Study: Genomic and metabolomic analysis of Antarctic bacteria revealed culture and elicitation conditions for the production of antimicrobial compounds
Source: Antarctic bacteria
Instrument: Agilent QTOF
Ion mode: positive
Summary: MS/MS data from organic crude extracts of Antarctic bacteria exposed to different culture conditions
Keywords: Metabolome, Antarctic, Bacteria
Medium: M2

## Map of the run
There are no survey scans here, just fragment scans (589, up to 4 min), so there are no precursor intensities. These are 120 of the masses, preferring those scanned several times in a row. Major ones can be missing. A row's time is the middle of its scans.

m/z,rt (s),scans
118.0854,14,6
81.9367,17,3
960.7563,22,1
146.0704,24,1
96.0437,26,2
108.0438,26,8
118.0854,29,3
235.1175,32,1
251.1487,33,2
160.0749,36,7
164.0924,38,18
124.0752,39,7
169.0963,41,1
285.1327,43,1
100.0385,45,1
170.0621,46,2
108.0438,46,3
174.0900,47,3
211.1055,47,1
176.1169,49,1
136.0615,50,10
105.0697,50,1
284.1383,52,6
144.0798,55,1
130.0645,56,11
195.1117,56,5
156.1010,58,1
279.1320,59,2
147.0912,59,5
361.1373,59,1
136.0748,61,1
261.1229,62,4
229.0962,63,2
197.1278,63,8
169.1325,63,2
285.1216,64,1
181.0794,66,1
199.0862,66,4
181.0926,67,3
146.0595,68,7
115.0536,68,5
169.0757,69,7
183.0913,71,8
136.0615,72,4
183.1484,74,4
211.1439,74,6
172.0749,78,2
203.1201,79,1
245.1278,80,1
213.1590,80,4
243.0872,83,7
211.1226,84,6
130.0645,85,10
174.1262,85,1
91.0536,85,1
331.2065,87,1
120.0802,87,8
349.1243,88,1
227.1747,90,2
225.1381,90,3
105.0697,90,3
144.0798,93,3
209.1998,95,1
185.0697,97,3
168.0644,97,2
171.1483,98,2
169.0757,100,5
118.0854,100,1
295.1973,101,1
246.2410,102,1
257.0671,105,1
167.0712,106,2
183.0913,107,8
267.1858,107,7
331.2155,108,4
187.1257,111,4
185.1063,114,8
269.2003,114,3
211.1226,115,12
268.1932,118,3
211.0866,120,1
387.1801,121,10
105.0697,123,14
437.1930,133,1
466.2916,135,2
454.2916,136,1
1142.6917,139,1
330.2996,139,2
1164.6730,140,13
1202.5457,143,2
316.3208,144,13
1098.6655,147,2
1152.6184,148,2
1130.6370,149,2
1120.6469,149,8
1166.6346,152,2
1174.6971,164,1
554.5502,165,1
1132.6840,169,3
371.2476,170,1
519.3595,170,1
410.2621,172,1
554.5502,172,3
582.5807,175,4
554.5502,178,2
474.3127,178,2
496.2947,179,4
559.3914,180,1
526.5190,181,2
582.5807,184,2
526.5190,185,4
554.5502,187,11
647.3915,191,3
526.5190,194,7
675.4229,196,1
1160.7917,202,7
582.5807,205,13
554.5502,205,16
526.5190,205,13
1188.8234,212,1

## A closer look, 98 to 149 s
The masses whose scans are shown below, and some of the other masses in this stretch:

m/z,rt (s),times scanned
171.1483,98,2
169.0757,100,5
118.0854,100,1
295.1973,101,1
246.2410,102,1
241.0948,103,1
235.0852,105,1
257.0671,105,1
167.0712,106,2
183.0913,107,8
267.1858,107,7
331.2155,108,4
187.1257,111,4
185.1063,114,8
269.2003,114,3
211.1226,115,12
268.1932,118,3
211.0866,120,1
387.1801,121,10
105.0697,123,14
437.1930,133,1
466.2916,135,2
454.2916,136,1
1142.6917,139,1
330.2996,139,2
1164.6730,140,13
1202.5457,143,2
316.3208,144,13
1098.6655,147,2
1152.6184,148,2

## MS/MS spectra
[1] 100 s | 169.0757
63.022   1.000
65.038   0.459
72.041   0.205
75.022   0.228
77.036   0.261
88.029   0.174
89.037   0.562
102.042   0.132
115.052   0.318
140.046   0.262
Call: [M+H]+ of C11H8N2; best candidate, uncertain: Norharman, c1ccc2c(c1)[nH]c1cnccc12.
Chance of each structure for C11H8N2 [M+H]+:
  Norharman, c1ccc2c(c1)[nH]c1cnccc12, p=0.51
  C1=Cc2c[nH]c3cccc(c23)C=N1, p=0.04
  something else, p=0.45
Peak formulas, by exact mass:
  63.022 C5H3+
  65.038 C5H5+
  89.037 C7H5+ (loss of C4H4N2)
  115.052 C9H7+ (loss of C2H2N2)

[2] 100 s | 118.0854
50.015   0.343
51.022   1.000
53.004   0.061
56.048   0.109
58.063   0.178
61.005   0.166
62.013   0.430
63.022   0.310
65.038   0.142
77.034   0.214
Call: Ion formula probably C5H12NO2+.
Peak formulas, by exact mass:
  51.022 C4H3+
  58.063 C3H8N+ (loss of C2H4O2)
  65.038 C5H5+ (loss of 2 H2O + NH3)

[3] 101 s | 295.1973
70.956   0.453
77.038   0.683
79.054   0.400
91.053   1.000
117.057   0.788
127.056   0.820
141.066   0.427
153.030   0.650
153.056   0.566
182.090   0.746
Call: Low-mass fragments fit 79.054 C6H7+.

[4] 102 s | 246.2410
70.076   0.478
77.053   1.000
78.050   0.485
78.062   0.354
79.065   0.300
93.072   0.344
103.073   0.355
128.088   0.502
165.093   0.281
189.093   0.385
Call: Ion formula probably C14H32NO2+. This scan alone may not settle the call. Much of the strong signal is not assigned to this ion.

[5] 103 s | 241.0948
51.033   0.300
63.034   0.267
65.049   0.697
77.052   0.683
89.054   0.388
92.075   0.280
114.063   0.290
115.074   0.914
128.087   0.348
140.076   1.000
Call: Ion formula probably C14H13N2O2+. This scan alone may not settle the call. Much of the strong signal is not assigned to this ion.

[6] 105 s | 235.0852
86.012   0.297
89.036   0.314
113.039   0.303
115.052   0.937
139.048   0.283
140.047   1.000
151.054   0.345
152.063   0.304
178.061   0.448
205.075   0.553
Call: Ion formula C15H11N2O+; adduct and structure open. This scan alone may not settle the call. Much of the strong signal is not assigned to this ion.

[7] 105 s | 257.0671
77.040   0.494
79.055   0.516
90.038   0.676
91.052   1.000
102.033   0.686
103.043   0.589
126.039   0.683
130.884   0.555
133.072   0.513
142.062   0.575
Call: Ion formula C15H10N2NaO+; adduct and structure open. Another ion of the same compound would help confirm this. Much of the strong signal is not assigned to this ion.

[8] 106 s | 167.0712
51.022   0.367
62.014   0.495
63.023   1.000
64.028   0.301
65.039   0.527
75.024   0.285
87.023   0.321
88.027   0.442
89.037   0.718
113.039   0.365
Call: Losses from the precursor: 3 H2O to 113.039. Low-mass fragments fit 65.039 C5H5+, 63.023 C5H3+. Ranked ion formulas (unconfirmed): C9H11O3+, score 0.43.

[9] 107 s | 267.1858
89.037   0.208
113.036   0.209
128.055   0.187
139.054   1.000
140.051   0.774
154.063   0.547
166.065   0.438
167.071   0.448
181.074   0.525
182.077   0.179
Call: Reads as calcium adduct ion (CaC14H29NO+).

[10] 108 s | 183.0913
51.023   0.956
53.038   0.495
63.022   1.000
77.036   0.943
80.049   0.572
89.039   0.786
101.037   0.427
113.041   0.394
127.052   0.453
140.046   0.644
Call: C12H11N2+; most likely C12H10N2 as [M+H]+. No structure assigned. This scan alone may not settle the call.
Chance of each structure for C12H10N2 [M+H]+:
  5,10-dihydrophenazine, c1ccc2c(c1)Nc1ccccc1N2, p=0.07
  9H-carbazol-3-amine, Nc1ccc2[nH]c3ccccc3c2c1, p=0.05
  something else, p=0.88
Peak formulas, by exact mass:
  51.023 C4H3+
  53.038 C4H5+
  63.022 C5H3+
  80.049 C5H6N+
  89.039 C7H5+ (loss of C5H6N2)
  101.037 C8H5+ (loss of C4H6N2)

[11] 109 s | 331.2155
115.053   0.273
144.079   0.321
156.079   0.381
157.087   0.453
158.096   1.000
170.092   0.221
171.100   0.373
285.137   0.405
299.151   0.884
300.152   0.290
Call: [M]+ of C23H27N2; best candidate, uncertain: CN1C(=CC2=[N+](C)c3ccccc3C2(C)C)C(C)(C)c2ccccc21. Much of the strong signal is not assigned to this ion.

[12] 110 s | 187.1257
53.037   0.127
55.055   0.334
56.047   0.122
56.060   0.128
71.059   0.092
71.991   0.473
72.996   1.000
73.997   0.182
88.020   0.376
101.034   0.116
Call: C9H19N2S+; most likely C9H18N2S as [M+H]+. No structure assigned.
Peak formulas, by exact mass:
  53.037 C4H5+
  55.055 C4H7+
  71.059 C3H7N2+
  71.991 C2H2NS+
  88.020 C3H6NS+ (loss of C6H13N)

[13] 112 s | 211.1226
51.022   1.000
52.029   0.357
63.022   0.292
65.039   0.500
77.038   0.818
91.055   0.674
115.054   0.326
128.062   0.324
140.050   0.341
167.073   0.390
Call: C14H15N2+; most likely C14H14N2 as [M+H]+. No structure assigned.
Chance of each structure for C14H14N2 [M+H]+:
  N,N-diphenylaziridin-1-amine, c1ccc(N(c2ccccc2)N2CC2)cc1, p=0.07
  2-ethenyl-1,1-diphenylhydrazine, C=CNN(c1ccccc1)c1ccccc1, p=0.05
  something else, p=0.88
Peak formulas, by exact mass:
  51.022 C4H3+
  63.022 C5H3+
  65.039 C5H5+
  77.038 C6H5+
  91.055 C7H7+
  115.054 C9H7+ (loss of C5H8N2)
  140.050 C10H6N+ (loss of C4H9N)

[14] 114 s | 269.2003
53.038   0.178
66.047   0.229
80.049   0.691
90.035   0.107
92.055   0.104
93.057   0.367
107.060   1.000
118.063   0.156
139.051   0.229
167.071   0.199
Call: [M+H]+ of C18H24N2, probably 6PPD, CC(C)CC(C)Nc1ccc(Nc2ccccc2)cc1. Likely class: Organonitrogen compounds.
Chance of each structure for C18H24N2 [M+H]+:
  6PPD, CC(C)CC(C)Nc1ccc(Nc2ccccc2)cc1, p=0.86
  4-N-hexan-2-yl-1-N-phenylbenzene-1,4-diamine, CCCCC(C)Nc1ccc(Nc2ccccc2)cc1, p=0.04
  something else, p=0.10
Peak formulas, by exact mass:
  53.038 C4H5+
  80.049 C5H6N+
  90.035 C6H4N+
  107.060 C6H7N2+

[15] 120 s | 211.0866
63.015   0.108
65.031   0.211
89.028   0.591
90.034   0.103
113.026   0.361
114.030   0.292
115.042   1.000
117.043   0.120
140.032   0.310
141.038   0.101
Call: Ion formula probably C13H11N2O+. This scan alone may not settle the call. Much of the strong signal is not assigned to this ion.

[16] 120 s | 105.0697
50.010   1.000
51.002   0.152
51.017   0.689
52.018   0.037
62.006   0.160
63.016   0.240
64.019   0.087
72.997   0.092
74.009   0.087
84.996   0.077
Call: Ion formula C8H9+; adduct and structure open. Much of the strong signal is not assigned to this ion.

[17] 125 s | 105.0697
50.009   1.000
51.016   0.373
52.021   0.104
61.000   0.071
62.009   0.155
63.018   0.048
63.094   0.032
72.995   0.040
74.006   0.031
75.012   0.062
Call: Ion formula C8H9+; adduct and structure open. Much of the strong signal is not assigned to this ion.

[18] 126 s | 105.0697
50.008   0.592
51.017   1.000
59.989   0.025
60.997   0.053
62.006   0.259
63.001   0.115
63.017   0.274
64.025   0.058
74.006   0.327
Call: Ion formula C8H9+; adduct and structure open. Much of the strong signal is not assigned to this ion.

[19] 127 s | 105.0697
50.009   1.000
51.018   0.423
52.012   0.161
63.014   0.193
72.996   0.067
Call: Ion formula C8H9+; adduct and structure open. Much of the strong signal is not assigned to this ion.

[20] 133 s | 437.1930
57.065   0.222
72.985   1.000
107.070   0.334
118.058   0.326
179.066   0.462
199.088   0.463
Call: Ion formula probably C24H30NaO6+. This scan alone may not settle the call. Much of the strong signal is not assigned to this ion.

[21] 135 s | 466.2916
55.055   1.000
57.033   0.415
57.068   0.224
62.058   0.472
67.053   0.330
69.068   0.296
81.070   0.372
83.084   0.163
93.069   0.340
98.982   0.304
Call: C22H45NO7P+; most likely C22H44NO7P as [M+H]+. No structure assigned. Likely class: Glycerophospholipids.
Peak formulas, by exact mass:
  55.055 C4H7+
  57.033 C3H5O+
  57.068 C4H9+
  62.058 C2H8NO+
  67.053 C5H7+
  69.068 C5H9+
  81.070 C6H9+
  83.084 C6H11+
  93.069 C7H9+

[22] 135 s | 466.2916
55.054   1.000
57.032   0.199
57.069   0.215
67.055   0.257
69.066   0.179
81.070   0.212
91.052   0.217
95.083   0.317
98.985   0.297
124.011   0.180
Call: C22H45NO7P+; most likely C22H44NO7P as [M+H]+. No structure assigned. Likely class: Glycerophospholipids.
Peak formulas, by exact mass:
  55.054 C4H7+
  57.069 C4H9+
  67.055 C5H7+
  81.070 C6H9+
  98.985 H4O4P+

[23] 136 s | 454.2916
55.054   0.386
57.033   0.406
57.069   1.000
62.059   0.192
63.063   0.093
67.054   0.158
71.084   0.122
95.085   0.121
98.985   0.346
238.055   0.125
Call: Probably LPE 16:0, C21H44NO7P, as [M+H]+. This scan alone may not settle the call.
Peak formulas, by exact mass:
  55.054 C4H7+
  57.033 C3H5O+
  57.069 C4H9+
  62.059 C2H8NO+
  67.054 C5H7+
  71.084 C5H11+
  95.085 C7H11+
  98.985 H4O4P+

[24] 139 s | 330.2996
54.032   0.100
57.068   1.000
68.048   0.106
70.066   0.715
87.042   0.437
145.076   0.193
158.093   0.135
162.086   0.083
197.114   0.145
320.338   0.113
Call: Ion formula C19H40NO3+; adduct and structure open. This scan alone may not settle the call. Much of the strong signal is not assigned to this ion.

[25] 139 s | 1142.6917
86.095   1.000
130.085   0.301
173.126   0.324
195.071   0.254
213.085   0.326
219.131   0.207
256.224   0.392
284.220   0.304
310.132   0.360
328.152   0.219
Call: Low-mass fragments fit 86.095 C5H12N+.

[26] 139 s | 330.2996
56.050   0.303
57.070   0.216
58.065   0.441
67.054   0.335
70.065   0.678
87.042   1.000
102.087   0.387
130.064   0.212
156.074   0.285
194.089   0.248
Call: Ion formula probably C19H40NO3+.
Peak formulas, by exact mass:
  56.050 C3H6N+
  57.070 C4H9+
  58.065 C3H8N+
  67.054 C5H7+
  70.065 C4H8N+
  87.042 C4H7O2+

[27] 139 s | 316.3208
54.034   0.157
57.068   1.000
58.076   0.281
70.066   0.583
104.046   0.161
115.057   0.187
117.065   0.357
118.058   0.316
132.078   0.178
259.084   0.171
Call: Ion formula C19H42NO2+; adduct and structure open. This scan alone may not settle the call. Much of the strong signal is not assigned to this ion.

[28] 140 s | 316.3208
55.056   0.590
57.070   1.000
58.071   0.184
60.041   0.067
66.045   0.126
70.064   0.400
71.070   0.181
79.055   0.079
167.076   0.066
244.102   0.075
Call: Tentatively 2-[2-hydroxyethyl(pentadecyl)amino]ethanol, CCCCCCCCCCCCCCCN(CCO)CCO or a related isomer (C19H41NO2, [M+H]+). Likely class: Organonitrogen compounds.
Peak formulas, by exact mass:
  55.056 C4H7+
  57.070 C4H9+
  70.064 C4H8N+
  79.055 C6H7+

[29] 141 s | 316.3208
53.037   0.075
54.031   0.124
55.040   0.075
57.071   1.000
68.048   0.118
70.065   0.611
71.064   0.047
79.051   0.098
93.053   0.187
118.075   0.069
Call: Tentatively 2-[2-hydroxyethyl(pentadecyl)amino]ethanol, CCCCCCCCCCCCCCCN(CCO)CCO or a related isomer (C19H41NO2, [M+H]+). Likely class: Organonitrogen compounds.
Peak formulas, by exact mass:
  53.037 C4H5+
  57.071 C4H9+
  70.065 C4H8N+

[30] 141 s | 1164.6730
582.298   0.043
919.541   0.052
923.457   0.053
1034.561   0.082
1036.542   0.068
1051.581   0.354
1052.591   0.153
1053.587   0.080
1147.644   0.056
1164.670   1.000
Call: Losses from the precursor: NH3 to 1147.644.

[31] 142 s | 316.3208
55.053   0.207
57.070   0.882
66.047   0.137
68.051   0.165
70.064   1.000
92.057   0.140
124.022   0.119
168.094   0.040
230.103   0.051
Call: Tentatively 2-[2-hydroxyethyl(pentadecyl)amino]ethanol, CCCCCCCCCCCCCCCN(CCO)CCO or a related isomer (C19H41NO2, [M+H]+).
Peak formulas, by exact mass:
  55.053 C4H7+
  57.070 C4H9+
  68.051 C4H6N+
  70.064 C4H8N+

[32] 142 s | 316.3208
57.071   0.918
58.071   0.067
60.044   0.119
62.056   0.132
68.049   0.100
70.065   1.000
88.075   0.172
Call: Tentatively 2-[2-hydroxyethyl(pentadecyl)amino]ethanol, CCCCCCCCCCCCCCCN(CCO)CCO or a related isomer (C19H41NO2, [M+H]+). Likely class: Organonitrogen compounds.
Peak formulas, by exact mass:
  57.071 C4H9+
  60.044 C2H6NO+
  68.049 C4H6N+
  70.065 C4H8N+
  88.075 C4H10NO+

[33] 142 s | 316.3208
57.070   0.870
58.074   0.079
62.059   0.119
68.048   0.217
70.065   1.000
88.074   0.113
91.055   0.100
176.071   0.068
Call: Tentatively 2-[2-hydroxyethyl(pentadecyl)amino]ethanol, CCCCCCCCCCCCCCCN(CCO)CCO or a related isomer (C19H41NO2, [M+H]+).
Peak formulas, by exact mass:
  57.070 C4H9+
  62.059 C2H8NO+
  68.048 C4H6N+
  70.065 C4H8N+
  88.074 C4H10NO+

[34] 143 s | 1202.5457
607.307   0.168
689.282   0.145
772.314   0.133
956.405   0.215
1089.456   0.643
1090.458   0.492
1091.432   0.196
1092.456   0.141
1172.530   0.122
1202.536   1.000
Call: Losses from the precursor: CH2O to 1172.530.

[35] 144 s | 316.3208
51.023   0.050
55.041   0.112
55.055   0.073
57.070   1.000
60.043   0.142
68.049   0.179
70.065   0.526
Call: Tentatively 2-[2-hydroxyethyl(pentadecyl)amino]ethanol, CCCCCCCCCCCCCCCN(CCO)CCO or a related isomer (C19H41NO2, [M+H]+).
Peak formulas, by exact mass:
  51.023 C4H3+
  55.055 C4H7+
  57.070 C4H9+
  60.043 C2H6NO+
  68.049 C4H6N+
  70.065 C4H8N+

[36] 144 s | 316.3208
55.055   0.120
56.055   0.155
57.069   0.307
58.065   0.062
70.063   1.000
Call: C19H42NO2+; most likely C19H38O2 as [M+NH4]+. No structure assigned. Much of the strong signal is not assigned to this ion.

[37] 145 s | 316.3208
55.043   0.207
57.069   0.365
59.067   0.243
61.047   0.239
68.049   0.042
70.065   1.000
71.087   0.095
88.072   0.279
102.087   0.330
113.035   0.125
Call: Ion formula C19H42NO2+; adduct and structure open. This scan alone may not settle the call.
Chance of each structure for C19H41NO2 [M+H]+:
  2-[2-hydroxyethyl(pentadecyl)amino]ethanol, CCCCCCCCCCCCCCCN(CCO)CCO, p=0.21
  something else, p=0.79
Peak formulas, by exact mass:
  57.069 C4H9+
  68.049 C4H6N+
  70.065 C4H8N+

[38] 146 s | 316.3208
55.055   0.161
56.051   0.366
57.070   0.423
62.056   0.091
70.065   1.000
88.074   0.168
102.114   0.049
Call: C19H42NO2+; most likely C19H41NO2 as [M+H]+. No structure assigned.
Chance of each structure for C19H41NO2 [M+H]+:
  2-[2-hydroxyethyl(pentadecyl)amino]ethanol, CCCCCCCCCCCCCCCN(CCO)CCO, p=0.33
  something else, p=0.67
Peak formulas, by exact mass:
  55.055 C4H7+
  56.051 C3H6N+
  57.070 C4H9+
  70.065 C4H8N+
  88.074 C4H10NO+

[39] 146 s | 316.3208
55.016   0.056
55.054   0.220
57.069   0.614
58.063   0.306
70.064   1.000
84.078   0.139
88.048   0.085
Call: Tentatively 2-[2-hydroxyethyl(pentadecyl)amino]ethanol, CCCCCCCCCCCCCCCN(CCO)CCO or a related isomer (C19H41NO2, [M+H]+). Likely class: Organonitrogen compounds.
Peak formulas, by exact mass:
  55.054 C4H7+
  57.069 C4H9+
  70.064 C4H8N+

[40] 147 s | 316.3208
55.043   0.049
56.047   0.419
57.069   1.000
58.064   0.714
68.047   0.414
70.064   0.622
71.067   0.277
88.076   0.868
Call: C19H42NO2+; most likely C19H41NO2 as [M+H]+. No structure assigned.
Peak formulas, by exact mass:
  57.069 C4H9+
  58.064 C3H8N+
  70.064 C4H8N+
  88.076 C4H10NO+

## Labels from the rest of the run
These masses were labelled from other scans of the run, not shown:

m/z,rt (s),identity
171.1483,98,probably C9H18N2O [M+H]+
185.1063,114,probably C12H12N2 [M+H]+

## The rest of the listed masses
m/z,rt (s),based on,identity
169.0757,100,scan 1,"tentatively Norharman, C11H8N2 [M+H]+"
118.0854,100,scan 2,tentatively C5H12NO2+
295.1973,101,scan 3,unassigned
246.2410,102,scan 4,tentatively C14H32NO2+ (the spectrum may be mixed)
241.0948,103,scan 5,tentatively C14H13N2O2+ (the spectrum may be mixed)
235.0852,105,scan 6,probably C15H11N2O+ (the spectrum may be mixed)
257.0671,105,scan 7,probably C15H10N2NaO+ (the spectrum may be mixed)
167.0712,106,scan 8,unassigned
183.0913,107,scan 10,probably C12H10N2 [M+H]+
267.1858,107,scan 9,probably a calcium adduct ion
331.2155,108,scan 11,"tentatively CN1C(=CC2=[N+](C)c3ccccc3C2(C)C)C(C)(C)c2ccccc21, C23H27N2 [M]+ (the spectrum may be mixed), usually a lab contaminant"
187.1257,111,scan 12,probably C9H18N2S [M+H]+
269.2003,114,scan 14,"likely 6PPD, C18H24N2 [M+H]+, usually a lab contaminant"
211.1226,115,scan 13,probably C14H14N2 [M+H]+
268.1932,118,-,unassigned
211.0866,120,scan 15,tentatively C13H11N2O+ (the spectrum may be mixed)
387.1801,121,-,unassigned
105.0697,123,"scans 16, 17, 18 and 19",probably C8H9+ (the spectrum may be mixed)
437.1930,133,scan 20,tentatively C24H30NaO6+ (the spectrum may be mixed)
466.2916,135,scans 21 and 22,probably C22H44NO7P [M+H]+
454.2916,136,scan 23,"likely LPE 16:0, C21H44NO7P [M+H]+"
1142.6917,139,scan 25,unassigned
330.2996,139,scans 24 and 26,probably C19H40NO3+ (the spectrum may be mixed)
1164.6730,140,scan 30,unassigned
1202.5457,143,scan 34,unassigned
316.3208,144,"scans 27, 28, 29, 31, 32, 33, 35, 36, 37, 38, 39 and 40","tentatively 2-[2-hydroxyethyl(pentadecyl)amino]ethanol or an isomer, C19H41NO2 [M+H]+, usually a lab contaminant"
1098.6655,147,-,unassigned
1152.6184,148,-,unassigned